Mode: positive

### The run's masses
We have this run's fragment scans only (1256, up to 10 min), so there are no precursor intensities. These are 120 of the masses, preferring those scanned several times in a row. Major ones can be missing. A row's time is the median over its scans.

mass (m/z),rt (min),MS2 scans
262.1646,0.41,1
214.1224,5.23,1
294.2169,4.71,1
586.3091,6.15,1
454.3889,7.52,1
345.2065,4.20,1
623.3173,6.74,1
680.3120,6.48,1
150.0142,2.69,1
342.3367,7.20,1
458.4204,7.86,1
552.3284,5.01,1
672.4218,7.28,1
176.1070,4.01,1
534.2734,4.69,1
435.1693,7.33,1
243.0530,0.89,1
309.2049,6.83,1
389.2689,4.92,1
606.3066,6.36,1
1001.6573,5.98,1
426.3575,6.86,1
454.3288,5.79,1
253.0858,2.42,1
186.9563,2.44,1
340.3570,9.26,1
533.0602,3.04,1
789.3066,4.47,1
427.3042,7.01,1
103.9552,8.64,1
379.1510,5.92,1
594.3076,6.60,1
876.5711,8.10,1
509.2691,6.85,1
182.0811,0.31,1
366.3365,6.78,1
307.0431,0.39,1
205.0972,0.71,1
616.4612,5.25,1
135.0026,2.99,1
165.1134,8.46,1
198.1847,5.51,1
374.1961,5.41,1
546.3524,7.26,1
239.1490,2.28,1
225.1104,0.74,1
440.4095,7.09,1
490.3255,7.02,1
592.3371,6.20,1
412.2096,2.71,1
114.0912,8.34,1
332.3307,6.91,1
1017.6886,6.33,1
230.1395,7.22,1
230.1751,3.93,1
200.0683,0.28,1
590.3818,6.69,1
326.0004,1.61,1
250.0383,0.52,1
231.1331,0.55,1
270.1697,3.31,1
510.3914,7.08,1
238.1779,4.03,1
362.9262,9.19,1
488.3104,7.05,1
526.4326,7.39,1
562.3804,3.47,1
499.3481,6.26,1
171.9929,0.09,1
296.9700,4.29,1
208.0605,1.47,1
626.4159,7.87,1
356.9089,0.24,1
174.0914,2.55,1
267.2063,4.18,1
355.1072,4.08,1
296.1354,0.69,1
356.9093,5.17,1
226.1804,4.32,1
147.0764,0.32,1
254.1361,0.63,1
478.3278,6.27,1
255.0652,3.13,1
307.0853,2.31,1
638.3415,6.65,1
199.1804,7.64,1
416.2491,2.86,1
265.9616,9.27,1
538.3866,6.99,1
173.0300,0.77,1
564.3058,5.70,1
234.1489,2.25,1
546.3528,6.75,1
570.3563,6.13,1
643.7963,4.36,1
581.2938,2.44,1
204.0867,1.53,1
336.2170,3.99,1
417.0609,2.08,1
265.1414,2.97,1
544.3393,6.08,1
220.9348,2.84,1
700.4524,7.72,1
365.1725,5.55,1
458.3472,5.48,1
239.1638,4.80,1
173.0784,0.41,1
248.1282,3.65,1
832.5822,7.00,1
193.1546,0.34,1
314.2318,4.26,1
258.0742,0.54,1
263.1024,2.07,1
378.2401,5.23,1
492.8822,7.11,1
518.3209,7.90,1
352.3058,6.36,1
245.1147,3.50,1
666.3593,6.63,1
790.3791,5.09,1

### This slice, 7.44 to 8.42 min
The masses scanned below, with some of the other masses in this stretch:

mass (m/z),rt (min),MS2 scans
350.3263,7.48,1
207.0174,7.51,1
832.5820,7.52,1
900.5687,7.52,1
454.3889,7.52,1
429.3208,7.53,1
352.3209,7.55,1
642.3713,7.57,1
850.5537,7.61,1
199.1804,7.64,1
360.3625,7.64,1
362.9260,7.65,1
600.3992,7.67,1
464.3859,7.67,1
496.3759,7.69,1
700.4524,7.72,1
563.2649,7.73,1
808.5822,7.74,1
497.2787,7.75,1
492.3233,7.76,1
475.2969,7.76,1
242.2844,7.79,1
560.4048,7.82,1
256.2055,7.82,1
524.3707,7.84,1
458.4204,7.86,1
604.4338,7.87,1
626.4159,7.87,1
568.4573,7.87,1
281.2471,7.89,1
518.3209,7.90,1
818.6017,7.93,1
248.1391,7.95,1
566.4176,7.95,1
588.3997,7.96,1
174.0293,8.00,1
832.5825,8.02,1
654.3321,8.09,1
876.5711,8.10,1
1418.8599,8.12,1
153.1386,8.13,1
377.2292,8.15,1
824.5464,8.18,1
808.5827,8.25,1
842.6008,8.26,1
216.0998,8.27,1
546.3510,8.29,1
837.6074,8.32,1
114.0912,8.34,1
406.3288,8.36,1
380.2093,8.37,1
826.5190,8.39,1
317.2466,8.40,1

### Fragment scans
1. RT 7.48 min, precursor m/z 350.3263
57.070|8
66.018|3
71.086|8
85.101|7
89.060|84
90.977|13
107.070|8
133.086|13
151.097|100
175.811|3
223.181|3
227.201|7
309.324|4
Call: C19H44NO4+; most likely C19H40O4 as [M+NH4]+. No structure assigned. Estimated probability 0.94. Likely class: Organooxygen compounds.
Ranked candidates for C19H40O4 [M+NH4]+:
- 50% 2-[2-(2-tridecoxyethoxy)ethoxy]ethanol, CCCCCCCCCCCCCOCCOCCOCCO
- 9% 2-[2-(2-tridecan-2-yloxyethoxy)ethoxy]ethanol, CCCCCCCCCCCC(C)OCCOCCOCCO
- 41% other
Peaks:
- 57.070 C4H9+
- 71.086 C5H11+
- 85.101 C6H13+
- 107.070 C4H11O3+
- 151.097 C6H15O4+

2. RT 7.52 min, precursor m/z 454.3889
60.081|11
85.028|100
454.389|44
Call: Lipid: CAR 20:1 (C27H51NO4, [M+H]+). The chain is known only by its carbons and double bonds.
Peaks:
- 60.081 C3H10N+
- 85.028 C4H5O2+
- 454.389 precursor

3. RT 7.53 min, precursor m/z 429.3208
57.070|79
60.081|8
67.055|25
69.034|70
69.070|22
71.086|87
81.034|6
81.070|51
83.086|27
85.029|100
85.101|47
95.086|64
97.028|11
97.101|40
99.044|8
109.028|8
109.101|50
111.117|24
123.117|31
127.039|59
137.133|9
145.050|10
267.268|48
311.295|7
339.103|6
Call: Ion formula C24H45O6+; adduct and structure open. Estimated probability 0.99.
Peaks:
- 57.070 C4H9+
- 67.055 C5H7+
- 69.034 C4H5O+
- 69.070 C5H9+
- 71.086 C5H11+
- 81.034 C5H5O+
- 81.070 C6H9+
- 83.086 C6H11+
- 85.029 C4H5O2+
- 85.101 C6H13+
- 95.086 C7H11+
- 97.028 C5H5O2+
- 97.101 C7H13+
- 99.044 C5H7O2+
- 109.028 C6H5O2+
- 109.101 C8H13+
- 111.117 C8H15+
- 123.117 C9H15+
- 127.039 C6H7O3+
- 137.133 C10H17+
- 145.050 C6H9O4+
- 267.268 C18H35O+
- 311.295 C20H39O2+

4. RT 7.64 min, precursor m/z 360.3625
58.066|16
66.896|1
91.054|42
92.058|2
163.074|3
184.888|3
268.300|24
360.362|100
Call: Ion formula C25H46N+; adduct and structure open. Estimated probability 1.00. Likely class: Benzene and substituted derivatives.
Peaks:
- 58.066 C3H8N+
- 91.054 C7H7+
- 268.300 C18H38N+ loss of C7H8
- 360.362 precursor

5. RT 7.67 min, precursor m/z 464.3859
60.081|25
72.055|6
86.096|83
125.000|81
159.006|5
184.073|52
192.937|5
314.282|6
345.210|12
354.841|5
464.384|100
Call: Ion formula C25H55NO4P+; adduct and structure open. Estimated probability 1.00.
Peaks:
- 60.081 C3H10N+
- 86.096 C5H12N+
- 125.000 C2H6O4P+
- 184.073 C5H15NO4P+
- 464.384 precursor

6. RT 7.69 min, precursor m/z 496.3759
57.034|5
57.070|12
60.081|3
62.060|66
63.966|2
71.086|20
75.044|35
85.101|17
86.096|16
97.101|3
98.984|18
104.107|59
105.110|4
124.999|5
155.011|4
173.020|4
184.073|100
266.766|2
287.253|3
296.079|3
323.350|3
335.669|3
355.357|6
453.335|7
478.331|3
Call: Ion formula C25H55NO6P+; adduct and structure open. Estimated probability 1.00. Likely class: Glycerophospholipids.
Peaks:
- 57.034 C3H5O+
- 57.070 C4H9+
- 62.060 C2H8NO+
- 71.086 C5H11+
- 75.044 C3H7O2+
- 85.101 C6H13+
- 86.096 C5H12N+
- 98.984 H4O4P+
- 104.107 C5H14NO+
- 124.999 C2H6O4P+
- 155.011 C3H8O5P+
- 173.020 C3H10O6P+
- 184.073 C5H15NO4P+
- 355.357 C23H47O2+
- 453.335 C23H50O6P+ loss of C2H5N

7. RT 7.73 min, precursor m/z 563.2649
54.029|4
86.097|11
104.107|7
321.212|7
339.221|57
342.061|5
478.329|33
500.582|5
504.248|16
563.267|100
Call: Low-mass fragments fit 104.107 C5H14NO+, 86.097 C5H12N+. Possible markers: 86.097 (leucine or isoleucine immonium).

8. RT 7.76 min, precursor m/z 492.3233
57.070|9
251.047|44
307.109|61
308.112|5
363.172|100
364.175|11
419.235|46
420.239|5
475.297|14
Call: [M+NH4]+ of C28H43O4P; best candidate, uncertain: bis(2,4-ditert-butylphenyl) hydrogen phosphate, CC(C)(C)c1ccc(OP(=O)(O)Oc2ccc(C(C)(C)C)cc2C(C)(C)C)c(C(C)(C)C)c1. Estimated probability 0.64. Likely class: Organic phosphoric acids and derivatives.
Ranked candidates for C28H43O4P [M+NH4]+:
- 64% bis(2,4-ditert-butylphenyl) hydrogen phosphate, CC(C)(C)c1ccc(OP(=O)(O)Oc2ccc(C(C)(C)C)cc2C(C)(C)C)c(C(C)(C)C)c1
- 4% bis(2,6-ditert-butylphenyl) hydrogen phosphate, CC(C)(C)c1cccc(C(C)(C)C)c1OP(=O)(O)Oc1c(C(C)(C)C)cccc1C(C)(C)C
- 3% bis(3,5-ditert-butylphenyl) hydrogen phosphate, CC(C)(C)c1cc(OP(=O)(O)Oc2cc(C(C)(C)C)cc(C(C)(C)C)c2)cc(C(C)(C)C)c1
- 29% other
Peaks:
- 57.070 C4H9+
- 251.047 C12H12O4P+
- 307.109 C16H20O4P+
- 363.172 C20H28O4P+
- 419.235 C24H36O4P+ loss of C4H11N
- 475.297 C28H44O4P+ loss of NH3

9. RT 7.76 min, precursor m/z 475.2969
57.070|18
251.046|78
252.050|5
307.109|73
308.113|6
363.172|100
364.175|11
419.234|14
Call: Comes out with scan 8, and together they fit one molecule, C28H43O4P, as [M+NH4]+ there and [M+H]+ here. So this ion is probably C28H44O4P+.
Peaks:
- 57.070 C4H9+
- 251.046 C12H12O4P+
- 307.109 C16H20O4P+
- 363.172 C20H28O4P+
- 419.234 C24H36O4P+ loss of C4H8

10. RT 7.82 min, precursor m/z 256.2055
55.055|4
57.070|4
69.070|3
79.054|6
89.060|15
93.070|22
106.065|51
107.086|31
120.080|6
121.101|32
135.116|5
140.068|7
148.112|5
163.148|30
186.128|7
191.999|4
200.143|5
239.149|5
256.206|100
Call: Ion formula C18H26N+; adduct and structure open. Estimated probability 1.00.
Peaks:
- 55.055 C4H7+
- 57.070 C4H9+
- 69.070 C5H9+
- 79.054 C6H7+
- 93.070 C7H9+
- 106.065 C7H8N+
- 107.086 C8H11+
- 120.080 C8H10N+
- 121.101 C9H13+
- 135.116 C10H15+
- 148.112 C10H14N+
- 163.148 C12H19+ loss of C6H7N
- 186.128 C13H16N+ loss of C5H10
- 200.143 C14H18N+ loss of C4H8
- 256.206 precursor

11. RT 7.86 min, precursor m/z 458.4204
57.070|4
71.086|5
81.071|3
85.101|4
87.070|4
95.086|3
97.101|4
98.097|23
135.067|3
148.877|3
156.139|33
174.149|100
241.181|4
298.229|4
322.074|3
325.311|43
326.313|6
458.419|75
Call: Ion formula C27H56NO4+; adduct and structure open. Estimated probability 0.99. Likely class: Fatty Acyls.
Peaks:
- 71.086 C5H11+
- 85.101 C6H13+
- 98.097 C6H12N+
- 156.139 C9H18NO+
- 174.149 C9H20NO2+
- 325.311 C21H41O2+
- 458.419 precursor

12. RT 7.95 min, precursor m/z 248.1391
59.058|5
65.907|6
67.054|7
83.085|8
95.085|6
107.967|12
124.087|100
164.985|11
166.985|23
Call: C13H18N3O2+; most likely C13H17N3O2 as [M+H]+. No structure assigned. Estimated probability 0.96. Likely class: Phenol ethers.
Peaks:
- 67.054 C5H7+
- 83.085 C6H11+
- 95.085 C7H11+
- 124.087 C6H10N3+

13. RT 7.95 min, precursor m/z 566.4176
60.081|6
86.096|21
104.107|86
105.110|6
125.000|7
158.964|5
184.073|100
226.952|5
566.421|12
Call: [M+H]+ of LPC 21:0, C29H60NO7P (rule-based lipid annotation).
Peaks:
- 60.081 C3H10N+
- 86.096 C5H12N+
- 104.107 C5H14NO+
- 125.000 C2H6O4P+
- 184.073 C5H15NO4P+
- 566.421 precursor

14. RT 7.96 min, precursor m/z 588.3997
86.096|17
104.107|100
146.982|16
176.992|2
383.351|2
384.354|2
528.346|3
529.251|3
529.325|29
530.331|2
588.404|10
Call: Elutes with scan 13, and together they fit one molecule, C29H60NO7P, as [M+H]+ there and [M+Na]+ here. Tentatively the lipid LPC 21:0 (C29H60NO7P, [M+Na]+). Estimated probability 0.68.
Peaks:
- 86.096 C5H12N+
- 104.107 C5H14NO+
- 146.982 C2H5NaO4P+
- 529.325 C26H51NaO7P+ loss of C3H9N
- 588.404 precursor

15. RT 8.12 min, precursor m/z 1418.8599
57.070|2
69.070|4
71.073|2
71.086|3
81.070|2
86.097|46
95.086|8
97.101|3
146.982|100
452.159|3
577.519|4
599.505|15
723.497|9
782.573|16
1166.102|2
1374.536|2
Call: Low-mass fragments fit 95.086 C7H11+, 86.097 C5H12N+. Possible markers: 86.097 (leucine or isoleucine immonium).

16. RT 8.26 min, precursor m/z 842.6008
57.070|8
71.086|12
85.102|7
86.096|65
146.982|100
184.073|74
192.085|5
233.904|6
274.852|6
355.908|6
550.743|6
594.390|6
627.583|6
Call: Low-mass fragments fit 86.096 C5H12N+, 85.102 C6H13+, 71.086 C5H11+, 57.070 C4H9+.

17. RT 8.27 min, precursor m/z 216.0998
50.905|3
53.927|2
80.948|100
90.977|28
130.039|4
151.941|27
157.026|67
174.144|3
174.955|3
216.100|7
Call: Ion formula C11H15NNaO2+; adduct and structure open. This ion alone may not settle the call. Much of the strong signal is not assigned to this ion.

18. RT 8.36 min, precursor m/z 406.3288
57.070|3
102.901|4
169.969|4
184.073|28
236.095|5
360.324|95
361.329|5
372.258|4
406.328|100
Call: Best ion formula, uncertain: C23H45NNaO3+. This scan alone may not settle the call. Estimated probability 0.80.
Ranked candidates for C23H45NO3 [M+Na]+:
- 20% Serinolamide A, CCCCCCCCCCCCCC=CCCC(=O)N(C)C(CO)COC
- 3% 11-(dodecanoylamino)undecanoic acid, CCCCCCCCCCCC(=O)NCCCCCCCCCCC(=O)O
- 77% other
Peaks:
- 360.324 C22H43NNaO+ loss of CH2O2
- 406.328 precursor

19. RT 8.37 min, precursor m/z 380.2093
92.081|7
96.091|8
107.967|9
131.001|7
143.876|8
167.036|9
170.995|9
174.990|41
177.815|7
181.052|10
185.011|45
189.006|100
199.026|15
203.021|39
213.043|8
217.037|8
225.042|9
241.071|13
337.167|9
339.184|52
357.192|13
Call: Reads as metal adduct ion. Estimated probability 0.57.

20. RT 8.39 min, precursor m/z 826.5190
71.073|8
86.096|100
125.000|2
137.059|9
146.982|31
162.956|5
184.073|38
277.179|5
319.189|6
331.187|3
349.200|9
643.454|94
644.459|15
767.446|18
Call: C42H78NNaO11P+; most likely C42H78NO11P as [M+Na]+. No structure assigned. Estimated probability 0.92. Likely class: Glycerophospholipids.
Ranked candidates for C42H78NO11P [M+Na]+:
- 20% CCCCCCCCCCCCCCCC(=O)OCC(COP(=O)([O-])OCC[N+](C)(C)C)OC(=O)CC=CCC1C(O)CC(O)C1C=CC(O)CCCCC
- 10% CCCCC=CCCCCCCCC(=O)OCC(COP(=O)([O-])OCC[N+](C)(C)C)OC(=O)CCCCCCC1C(O)CC(O)C1C=CC(O)CCCCC
- 7% CCCCC=CCCCCCCCC(=O)OC(COC(=O)CCCCCCC1C(O)CC(O)C1C=CC(O)CCCCC)COP(=O)([O-])OCC[N+](C)(C)C
- 7% CCCCCCCCCCCCCCCC(=O)OC(COC(=O)CC=CCC1C(O)CC(O)C1C=CC(O)CCCCC)COP(=O)([O-])OCC[N+](C)(C)C
- 56% other
Peaks:
- 86.096 C5H12N+
- 137.059 C8H9O2+
- 146.982 C2H5NaO4P+
- 277.179 C17H25O3+
- 319.189 C17H28NaO4+
- 349.200 C20H29O5+
- 767.446 C39H69NaO11P+ loss of C3H9N

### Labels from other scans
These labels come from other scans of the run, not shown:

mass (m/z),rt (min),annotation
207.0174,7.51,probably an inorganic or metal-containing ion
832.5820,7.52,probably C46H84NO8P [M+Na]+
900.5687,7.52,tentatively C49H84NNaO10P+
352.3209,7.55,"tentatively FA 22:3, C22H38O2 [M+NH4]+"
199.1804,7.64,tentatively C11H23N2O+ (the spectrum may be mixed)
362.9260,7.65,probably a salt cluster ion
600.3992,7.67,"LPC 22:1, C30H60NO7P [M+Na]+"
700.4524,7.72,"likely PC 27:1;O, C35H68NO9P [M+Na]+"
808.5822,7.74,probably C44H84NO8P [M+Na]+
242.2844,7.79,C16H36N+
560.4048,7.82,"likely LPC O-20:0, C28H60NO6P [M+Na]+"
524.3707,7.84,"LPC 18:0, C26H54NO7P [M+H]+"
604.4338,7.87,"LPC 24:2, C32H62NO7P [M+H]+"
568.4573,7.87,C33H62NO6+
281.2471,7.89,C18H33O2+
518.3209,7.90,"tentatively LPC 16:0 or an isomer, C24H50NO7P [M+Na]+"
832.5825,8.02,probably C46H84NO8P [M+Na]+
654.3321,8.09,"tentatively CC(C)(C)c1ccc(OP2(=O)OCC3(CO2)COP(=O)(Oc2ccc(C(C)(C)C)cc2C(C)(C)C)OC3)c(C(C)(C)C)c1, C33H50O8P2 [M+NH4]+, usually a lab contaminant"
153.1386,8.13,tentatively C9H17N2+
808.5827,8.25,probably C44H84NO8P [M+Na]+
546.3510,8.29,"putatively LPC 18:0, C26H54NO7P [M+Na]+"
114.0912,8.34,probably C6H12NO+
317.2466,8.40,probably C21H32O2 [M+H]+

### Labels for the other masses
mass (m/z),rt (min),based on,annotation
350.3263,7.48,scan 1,probably C19H40O4 [M+NH4]+
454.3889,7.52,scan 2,"CAR 20:1, C27H51NO4 [M+H]+"
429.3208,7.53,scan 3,C24H45O6+
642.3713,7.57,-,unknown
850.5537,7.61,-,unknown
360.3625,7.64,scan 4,C25H46N+
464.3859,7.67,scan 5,C25H55NO4P+
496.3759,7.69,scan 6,C25H55NO6P+
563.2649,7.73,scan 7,unknown
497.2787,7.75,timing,"probably [M+Na]+ of the molecule that gives 492.3233 (C28H43O4P), usually a lab contaminant"
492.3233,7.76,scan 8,"tentatively bis(2,4-ditert-butylphenyl) hydrogen phosphate, C28H43O4P [M+NH4]+, usually a lab contaminant"
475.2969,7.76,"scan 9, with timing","probably [M+H]+ of the molecule that gives 492.3233 (C28H43O4P), usually a lab contaminant"
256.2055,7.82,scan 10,C18H26N+
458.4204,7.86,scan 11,C27H56NO4+
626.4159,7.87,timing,probably [M+Na]+ of the molecule that gives 604.4338 (LPC 24:2)
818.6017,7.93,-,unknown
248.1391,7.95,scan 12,probably C13H17N3O2 [M+H]+
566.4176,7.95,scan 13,"LPC 21:0, C29H60NO7P [M+H]+"
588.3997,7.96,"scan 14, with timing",probably [M+Na]+ of the molecule that gives 566.4176 (LPC 21:0)
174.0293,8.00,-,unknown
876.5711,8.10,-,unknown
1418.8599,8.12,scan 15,unknown
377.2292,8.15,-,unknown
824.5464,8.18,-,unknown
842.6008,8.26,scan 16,unknown
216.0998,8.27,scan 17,probably C11H15NNaO2+ (the spectrum may be mixed)
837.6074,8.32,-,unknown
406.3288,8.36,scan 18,tentatively C23H45NNaO3+
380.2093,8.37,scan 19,probably a metal adduct ion
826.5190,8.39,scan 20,probably C42H78NO11P [M+Na]+

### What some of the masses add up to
- At 7.76 min, 3 masses probably come from one molecule, tentatively bis(2,4-ditert-butylphenyl) hydrogen phosphate (C28H43O4P), usually a lab contaminant: 492.3233 [M+NH4]+, 475.2969 [M+H]+ and 497.2787 [M+Na]+.
- At 7.87 min, 2 masses probably come from one molecule, LPC 24:2 (C32H62NO7P): 604.4338 [M+H]+ and 626.4159 [M+Na]+.
- At 7.95 min, 2 masses probably come from one molecule, LPC 21:0 (C29H60NO7P): 566.4176 [M+H]+ and 588.3997 [M+Na]+.